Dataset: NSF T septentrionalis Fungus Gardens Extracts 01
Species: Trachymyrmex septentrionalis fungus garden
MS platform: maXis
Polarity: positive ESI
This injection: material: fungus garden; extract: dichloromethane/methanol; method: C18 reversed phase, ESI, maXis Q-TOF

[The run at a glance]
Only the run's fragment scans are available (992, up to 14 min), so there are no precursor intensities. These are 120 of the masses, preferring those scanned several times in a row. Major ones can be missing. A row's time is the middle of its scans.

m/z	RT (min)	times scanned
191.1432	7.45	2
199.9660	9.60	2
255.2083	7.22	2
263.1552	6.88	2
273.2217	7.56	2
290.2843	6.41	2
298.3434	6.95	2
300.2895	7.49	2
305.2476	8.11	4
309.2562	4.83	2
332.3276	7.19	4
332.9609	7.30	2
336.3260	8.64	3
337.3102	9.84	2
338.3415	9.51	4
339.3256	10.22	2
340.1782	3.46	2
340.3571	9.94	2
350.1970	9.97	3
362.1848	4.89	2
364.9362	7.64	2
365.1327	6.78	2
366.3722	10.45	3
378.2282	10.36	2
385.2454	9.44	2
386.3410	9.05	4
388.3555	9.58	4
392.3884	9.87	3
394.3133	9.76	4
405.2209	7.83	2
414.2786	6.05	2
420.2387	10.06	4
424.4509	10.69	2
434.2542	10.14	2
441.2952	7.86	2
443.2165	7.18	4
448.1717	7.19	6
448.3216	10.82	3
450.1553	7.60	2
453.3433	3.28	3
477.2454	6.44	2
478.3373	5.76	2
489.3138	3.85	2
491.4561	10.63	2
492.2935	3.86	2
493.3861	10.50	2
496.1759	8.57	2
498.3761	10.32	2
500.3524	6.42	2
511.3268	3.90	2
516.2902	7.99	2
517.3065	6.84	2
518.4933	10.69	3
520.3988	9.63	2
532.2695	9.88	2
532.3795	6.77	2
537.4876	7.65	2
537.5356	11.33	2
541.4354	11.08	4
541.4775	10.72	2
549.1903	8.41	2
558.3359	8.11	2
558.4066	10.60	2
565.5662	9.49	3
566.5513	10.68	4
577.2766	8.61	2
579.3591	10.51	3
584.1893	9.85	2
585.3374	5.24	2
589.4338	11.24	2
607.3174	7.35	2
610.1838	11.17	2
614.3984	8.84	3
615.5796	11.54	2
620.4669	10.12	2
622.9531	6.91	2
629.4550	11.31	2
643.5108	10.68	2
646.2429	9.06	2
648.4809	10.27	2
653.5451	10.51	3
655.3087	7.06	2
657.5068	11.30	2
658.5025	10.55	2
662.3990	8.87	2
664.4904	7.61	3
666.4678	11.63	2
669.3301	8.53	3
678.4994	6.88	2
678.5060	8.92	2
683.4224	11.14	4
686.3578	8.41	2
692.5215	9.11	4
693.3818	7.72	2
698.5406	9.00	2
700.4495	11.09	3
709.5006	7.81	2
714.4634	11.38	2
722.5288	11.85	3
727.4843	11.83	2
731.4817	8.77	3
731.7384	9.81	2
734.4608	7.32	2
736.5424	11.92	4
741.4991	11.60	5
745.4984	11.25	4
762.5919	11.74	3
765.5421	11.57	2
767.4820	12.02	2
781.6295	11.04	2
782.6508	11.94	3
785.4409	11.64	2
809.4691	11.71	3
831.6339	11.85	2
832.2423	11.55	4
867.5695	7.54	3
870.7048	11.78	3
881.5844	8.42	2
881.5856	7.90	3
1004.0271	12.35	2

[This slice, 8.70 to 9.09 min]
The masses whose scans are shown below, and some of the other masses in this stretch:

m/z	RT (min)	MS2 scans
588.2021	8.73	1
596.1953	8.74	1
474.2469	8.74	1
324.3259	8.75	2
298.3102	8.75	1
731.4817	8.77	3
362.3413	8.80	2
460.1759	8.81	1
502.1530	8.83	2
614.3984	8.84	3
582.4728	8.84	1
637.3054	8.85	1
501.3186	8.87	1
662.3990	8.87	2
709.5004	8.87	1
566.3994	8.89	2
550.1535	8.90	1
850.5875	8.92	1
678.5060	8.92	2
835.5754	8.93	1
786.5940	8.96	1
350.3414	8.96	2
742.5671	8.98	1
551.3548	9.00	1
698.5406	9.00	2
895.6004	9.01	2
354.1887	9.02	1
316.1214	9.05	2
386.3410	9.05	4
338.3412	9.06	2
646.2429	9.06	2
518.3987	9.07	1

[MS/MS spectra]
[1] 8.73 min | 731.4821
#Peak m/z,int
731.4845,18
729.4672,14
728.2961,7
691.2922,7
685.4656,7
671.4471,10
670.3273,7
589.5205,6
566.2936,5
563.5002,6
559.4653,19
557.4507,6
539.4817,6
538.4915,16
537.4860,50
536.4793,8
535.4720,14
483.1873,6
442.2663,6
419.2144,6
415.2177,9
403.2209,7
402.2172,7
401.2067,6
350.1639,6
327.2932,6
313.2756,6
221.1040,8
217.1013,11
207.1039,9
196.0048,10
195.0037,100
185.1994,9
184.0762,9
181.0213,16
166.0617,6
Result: Ion formula probably C37H73NaO10P+.
Peak assignments: 195.0037 C3H9NaO6P+; 217.1013 C17H13+; 403.2209 C18H37NaO6P+; 535.4720 C34H63O4+; 731.4845 C37H73NaO10P+ precursor

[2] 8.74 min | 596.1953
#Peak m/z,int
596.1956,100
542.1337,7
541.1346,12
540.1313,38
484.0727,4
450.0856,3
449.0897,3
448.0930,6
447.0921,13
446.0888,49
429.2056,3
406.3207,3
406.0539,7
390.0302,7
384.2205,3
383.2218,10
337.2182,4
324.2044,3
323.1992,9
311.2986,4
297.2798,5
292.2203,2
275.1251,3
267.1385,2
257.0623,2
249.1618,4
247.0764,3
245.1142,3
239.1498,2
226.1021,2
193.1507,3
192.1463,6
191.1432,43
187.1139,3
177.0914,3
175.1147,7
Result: Neutral losses: C4H8 to 540.1313. No confident formula. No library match.

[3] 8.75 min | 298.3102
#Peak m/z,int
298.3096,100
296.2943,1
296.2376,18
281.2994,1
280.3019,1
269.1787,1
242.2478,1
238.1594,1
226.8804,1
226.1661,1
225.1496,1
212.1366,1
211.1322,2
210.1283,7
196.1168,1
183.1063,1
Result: Ion formula probably C19H40NO+.

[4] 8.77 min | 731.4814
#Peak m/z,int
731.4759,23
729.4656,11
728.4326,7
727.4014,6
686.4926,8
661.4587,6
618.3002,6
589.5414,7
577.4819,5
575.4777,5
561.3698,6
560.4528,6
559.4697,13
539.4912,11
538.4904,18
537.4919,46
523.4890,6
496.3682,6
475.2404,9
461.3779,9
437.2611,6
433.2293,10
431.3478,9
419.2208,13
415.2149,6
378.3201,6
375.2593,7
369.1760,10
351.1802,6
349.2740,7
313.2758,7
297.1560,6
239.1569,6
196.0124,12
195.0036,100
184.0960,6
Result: Ion formula probably C37H73NaO10P+.
Peak assignments: 195.0036 C3H9NaO6P+; 349.2740 C22H37O3+; 351.1802 C19H27O6+; 419.2208 C20H36O7P+; 431.3478 C26H48NaO3+; 475.2404 C21H41NaO8P+; 575.4777 C33H68O5P+ loss of C4H5NaO5; 589.5414 C35H73O6+ loss of C2NaO4P; 731.4759 C37H73NaO10P+ precursor

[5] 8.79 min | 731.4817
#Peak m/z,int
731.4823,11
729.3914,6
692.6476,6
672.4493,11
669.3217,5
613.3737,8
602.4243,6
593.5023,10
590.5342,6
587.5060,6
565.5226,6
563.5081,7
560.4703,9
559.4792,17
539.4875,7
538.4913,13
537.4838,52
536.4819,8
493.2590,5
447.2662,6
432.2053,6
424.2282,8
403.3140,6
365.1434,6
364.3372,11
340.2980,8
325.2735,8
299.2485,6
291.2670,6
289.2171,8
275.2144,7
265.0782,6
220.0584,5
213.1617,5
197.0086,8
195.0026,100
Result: Ion formula probably C37H73NaO10P+.
Peak assignments: 195.0026 C3H9NaO6P+; 289.2171 C19H29O2+; 291.2670 C20H35O+; 325.2735 C20H37O3+; 537.4838 C32H66NaO4+ loss of C5H7O6P; 731.4823 C37H73NaO10P+ precursor

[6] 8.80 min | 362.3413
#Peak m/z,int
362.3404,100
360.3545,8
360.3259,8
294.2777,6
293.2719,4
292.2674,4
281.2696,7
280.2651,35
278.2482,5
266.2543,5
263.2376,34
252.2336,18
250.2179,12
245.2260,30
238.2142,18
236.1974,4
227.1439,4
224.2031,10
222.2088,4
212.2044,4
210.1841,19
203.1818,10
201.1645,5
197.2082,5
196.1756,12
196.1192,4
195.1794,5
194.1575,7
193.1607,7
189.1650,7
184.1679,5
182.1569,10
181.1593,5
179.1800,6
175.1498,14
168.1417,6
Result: Ion formula probably C24H44NO+. A better scan would help confirm this.

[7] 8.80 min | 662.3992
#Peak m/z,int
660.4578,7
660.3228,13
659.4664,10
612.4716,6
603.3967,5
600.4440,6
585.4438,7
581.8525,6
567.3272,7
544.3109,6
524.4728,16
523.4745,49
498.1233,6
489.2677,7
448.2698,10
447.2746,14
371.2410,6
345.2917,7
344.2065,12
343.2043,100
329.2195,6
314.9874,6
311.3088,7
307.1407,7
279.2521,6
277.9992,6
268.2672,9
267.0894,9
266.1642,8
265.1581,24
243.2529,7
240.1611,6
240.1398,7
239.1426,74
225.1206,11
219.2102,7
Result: [M+Na]+ of C33H57N3O9; best candidate, uncertain: Enniatin B, CC(C)C1OC(=O)C(C(C)C)N(C)C(=O)C(C(C)C)OC(=O)C(C(C)C)N(C)C(=O)C(C(C)C)OC(=O)C(C(C)C)N(C)C1=O. A better scan would help confirm this. Confidence 0.52.
Possible structures for C33H57N3O9 [M+Na]+ (probability): Enniatin B, CC(C)C1OC(=O)C(C(C)C)N(C)C(=O)C(C(C)C)OC(=O)C(C(C)C)N(C)C(=O)C(C(C)C)OC(=O)C(C(C)C)N(C)C1=O (0.52); Verticilide B1, CCCCCC1OC(=O)C(C)N(C)C(=O)C(CCCCC)OC(=O)C(C)N(C)C(=O)C(CCCCC)OC(=O)C(C)N(C)C1=O (0.03); other (0.45)
Peak assignments: 219.2102 C16H27+; 225.1206 C9H18N2NaO3+; 239.1426 C17H19O+; 265.1581 C19H21O+; 329.2195 C18H30N2NaO2+; 447.2746 C26H39O6+; 448.2698 C25H38NO6+; 603.3967 C32H56N2NaO7+ loss of CHNO2

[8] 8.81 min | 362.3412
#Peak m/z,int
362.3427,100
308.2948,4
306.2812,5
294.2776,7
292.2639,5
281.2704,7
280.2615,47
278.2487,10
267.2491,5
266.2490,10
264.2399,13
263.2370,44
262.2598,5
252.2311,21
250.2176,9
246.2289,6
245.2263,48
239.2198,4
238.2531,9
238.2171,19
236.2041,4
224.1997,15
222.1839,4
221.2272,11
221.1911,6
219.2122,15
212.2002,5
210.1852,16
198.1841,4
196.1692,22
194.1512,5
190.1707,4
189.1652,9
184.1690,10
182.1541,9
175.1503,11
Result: Tentatively the lipid FA 18:2 amide of cyclohexylamine (C24H43NO, [M+H]+). Confidence 0.52.
Peak assignments: 182.1541 C11H20NO+ loss of C13H24; 184.1690 C11H22NO+ loss of C13H22; 196.1692 C12H22NO+ loss of C12H22; 198.1841 C12H24NO+ loss of C12H20; 210.1852 C13H24NO+ loss of C11H20; 212.2002 C13H26NO+ loss of C11H18; 221.2272 C16H29+ loss of C8H15NO; 224.1997 C14H26NO+ loss of C10H18; 238.2171 C15H28NO+ loss of C9H16; 238.2531 C16H32N+ loss of C8H12O; 245.2263 C18H29+ loss of C6H15NO; 252.2311 C16H30NO+ loss of C8H14; 263.2370 C18H31O+ loss of C6H13N; 278.2487 C18H32NO+ loss of C6H12; 292.2639 C19H34NO+ loss of C5H10; 294.2776 C19H36NO+ loss of C5H8; 308.2948 C20H38NO+ loss of C4H6; 362.3427 C24H44NO+ precursor

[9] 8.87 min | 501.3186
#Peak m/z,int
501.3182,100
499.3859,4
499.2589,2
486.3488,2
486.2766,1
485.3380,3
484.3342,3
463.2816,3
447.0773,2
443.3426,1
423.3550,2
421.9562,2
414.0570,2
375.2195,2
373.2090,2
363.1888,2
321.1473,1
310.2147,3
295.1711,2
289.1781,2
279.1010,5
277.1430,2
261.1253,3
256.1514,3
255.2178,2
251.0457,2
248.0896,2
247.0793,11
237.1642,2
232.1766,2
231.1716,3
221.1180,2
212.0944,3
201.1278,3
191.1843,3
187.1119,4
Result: Ion formula probably C30H45O6+. A better scan would help confirm this.

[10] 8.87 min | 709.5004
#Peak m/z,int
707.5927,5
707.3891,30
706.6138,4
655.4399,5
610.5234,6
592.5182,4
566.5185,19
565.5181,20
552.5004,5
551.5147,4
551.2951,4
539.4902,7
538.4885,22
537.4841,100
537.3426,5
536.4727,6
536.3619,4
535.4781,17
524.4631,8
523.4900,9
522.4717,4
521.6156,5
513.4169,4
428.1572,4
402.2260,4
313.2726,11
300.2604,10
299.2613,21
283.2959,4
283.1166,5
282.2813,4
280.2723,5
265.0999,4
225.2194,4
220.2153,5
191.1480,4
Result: Ion formula probably C37H74O10P+. A better scan would help confirm this.

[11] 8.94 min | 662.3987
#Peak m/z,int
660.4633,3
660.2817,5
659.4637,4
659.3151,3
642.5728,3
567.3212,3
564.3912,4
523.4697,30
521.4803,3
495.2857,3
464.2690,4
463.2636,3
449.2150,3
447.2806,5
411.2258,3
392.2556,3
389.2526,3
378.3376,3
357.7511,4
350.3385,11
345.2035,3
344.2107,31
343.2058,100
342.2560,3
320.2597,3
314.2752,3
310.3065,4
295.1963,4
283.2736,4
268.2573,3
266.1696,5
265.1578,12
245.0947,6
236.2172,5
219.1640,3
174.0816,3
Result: [M+Na]+ of C33H57N3O9; best candidate, uncertain: Enniatin B, CC(C)C1OC(=O)C(C(C)C)N(C)C(=O)C(C(C)C)OC(=O)C(C(C)C)N(C)C(=O)C(C(C)C)OC(=O)C(C(C)C)N(C)C1=O. A better scan would help confirm this. Confidence 0.52.
Possible structures for C33H57N3O9 [M+Na]+ (probability): Enniatin B, CC(C)C1OC(=O)C(C(C)C)N(C)C(=O)C(C(C)C)OC(=O)C(C(C)C)N(C)C(=O)C(C(C)C)OC(=O)C(C(C)C)N(C)C1=O (0.52); Verticilide B1, CCCCCC1OC(=O)C(C)N(C)C(=O)C(CCCCC)OC(=O)C(C)N(C)C(=O)C(CCCCC)OC(=O)C(C)N(C)C1=O (0.05); other (0.43)
Peak assignments: 265.1578 C19H21O+; 266.1696 C10H24N3O5+; 350.3385 C21H45NNaO+; 447.2806 C23H40N2NaO5+; 564.3912 C32H54NO7+ loss of CH3N2NaO2

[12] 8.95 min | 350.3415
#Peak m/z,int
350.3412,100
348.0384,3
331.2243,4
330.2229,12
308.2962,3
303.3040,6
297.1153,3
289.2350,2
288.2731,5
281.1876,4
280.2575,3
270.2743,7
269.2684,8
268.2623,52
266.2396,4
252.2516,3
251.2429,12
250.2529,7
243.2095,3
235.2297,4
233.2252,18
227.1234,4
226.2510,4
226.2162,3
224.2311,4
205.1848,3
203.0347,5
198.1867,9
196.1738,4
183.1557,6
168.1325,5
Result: Ion formula probably C23H44NO+. Confidence 0.79.
Peak assignments: 226.2162 C14H28NO+ loss of C9H16; 233.2252 C17H29+ loss of C6H15NO; 250.2529 C17H32N+ loss of C6H12O; 268.2623 C17H34NO+ loss of C6H10; 303.3040 C22H39+ loss of CH5NO; 350.3412 C23H44NO+ precursor

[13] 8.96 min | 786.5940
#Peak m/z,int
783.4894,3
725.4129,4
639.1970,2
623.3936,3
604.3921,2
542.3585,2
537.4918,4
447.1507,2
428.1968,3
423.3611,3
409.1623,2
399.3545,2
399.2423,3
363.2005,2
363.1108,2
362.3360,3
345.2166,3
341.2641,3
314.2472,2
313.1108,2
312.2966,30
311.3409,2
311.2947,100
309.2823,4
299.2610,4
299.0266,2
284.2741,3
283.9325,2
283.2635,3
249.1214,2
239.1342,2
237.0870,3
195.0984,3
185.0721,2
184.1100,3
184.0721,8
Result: Tentatively CCCCCCCCCCCCCCCCCC(=O)OCCOCCOCCOCCOCCOCCOCCOCCOCCOCCOCCO or a related isomer (C40H80O13, [M+NH4]+). A better scan would help confirm this. Confidence 0.62.
Peak assignments: 311.2947 C20H39O2+

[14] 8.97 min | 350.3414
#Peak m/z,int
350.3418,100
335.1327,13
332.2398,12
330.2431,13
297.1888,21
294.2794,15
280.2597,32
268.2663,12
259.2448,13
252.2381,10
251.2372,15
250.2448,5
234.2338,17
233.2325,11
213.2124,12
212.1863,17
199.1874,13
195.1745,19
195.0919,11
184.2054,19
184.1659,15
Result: Ion formula probably C23H44NO+. A better scan would help confirm this. Some main peaks are unassigned, so the spectrum may be mixed.

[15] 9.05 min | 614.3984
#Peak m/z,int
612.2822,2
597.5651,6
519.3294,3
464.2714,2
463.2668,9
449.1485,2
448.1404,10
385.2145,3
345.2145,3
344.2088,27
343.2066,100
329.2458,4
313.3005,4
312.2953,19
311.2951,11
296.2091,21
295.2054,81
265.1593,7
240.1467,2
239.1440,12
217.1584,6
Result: C43H52NO2+; most likely C43H48O2 as [M+NH4]+. No structure assigned. Confidence 0.70.
Peak assignments: 217.1584 C15H21O+; 265.1593 C19H21O+; 295.2054 C21H27O+; 311.2951 C20H39O2+; 343.2066 C25H27O+

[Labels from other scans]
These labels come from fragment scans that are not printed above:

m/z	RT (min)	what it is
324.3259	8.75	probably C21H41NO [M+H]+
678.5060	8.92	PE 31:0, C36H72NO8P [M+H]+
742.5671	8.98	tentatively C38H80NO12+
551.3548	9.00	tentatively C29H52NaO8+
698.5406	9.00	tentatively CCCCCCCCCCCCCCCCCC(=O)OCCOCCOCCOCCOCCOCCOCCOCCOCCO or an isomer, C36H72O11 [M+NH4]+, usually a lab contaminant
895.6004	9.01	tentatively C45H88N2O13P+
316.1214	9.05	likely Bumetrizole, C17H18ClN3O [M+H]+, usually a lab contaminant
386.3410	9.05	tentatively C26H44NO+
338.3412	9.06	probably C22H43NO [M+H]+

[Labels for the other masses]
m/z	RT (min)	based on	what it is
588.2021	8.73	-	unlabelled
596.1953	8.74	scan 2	unlabelled
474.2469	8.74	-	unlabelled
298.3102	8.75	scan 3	tentatively C19H40NO+
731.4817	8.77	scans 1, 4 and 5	tentatively C37H73NaO10P+
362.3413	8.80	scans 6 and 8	tentatively FA 18:2 amide of cyclohexylamine, C24H43NO [M+H]+
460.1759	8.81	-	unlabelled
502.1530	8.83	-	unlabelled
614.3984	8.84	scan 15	probably C43H48O2 [M+NH4]+
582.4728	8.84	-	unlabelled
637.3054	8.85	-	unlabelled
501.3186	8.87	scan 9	tentatively C30H45O6+
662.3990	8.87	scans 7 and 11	tentatively Enniatin B, C33H57N3O9 [M+Na]+
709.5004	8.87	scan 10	tentatively C37H74O10P+
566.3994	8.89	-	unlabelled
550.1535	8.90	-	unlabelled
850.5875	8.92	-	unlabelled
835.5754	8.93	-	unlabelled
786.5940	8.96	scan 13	tentatively CCCCCCCCCCCCCCCCCC(=O)OCCOCCOCCOCCOCCOCCOCCOCCOCCOCCOCCO or an isomer, C40H80O13 [M+NH4]+, usually a lab contaminant
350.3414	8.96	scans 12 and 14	tentatively C23H44NO+
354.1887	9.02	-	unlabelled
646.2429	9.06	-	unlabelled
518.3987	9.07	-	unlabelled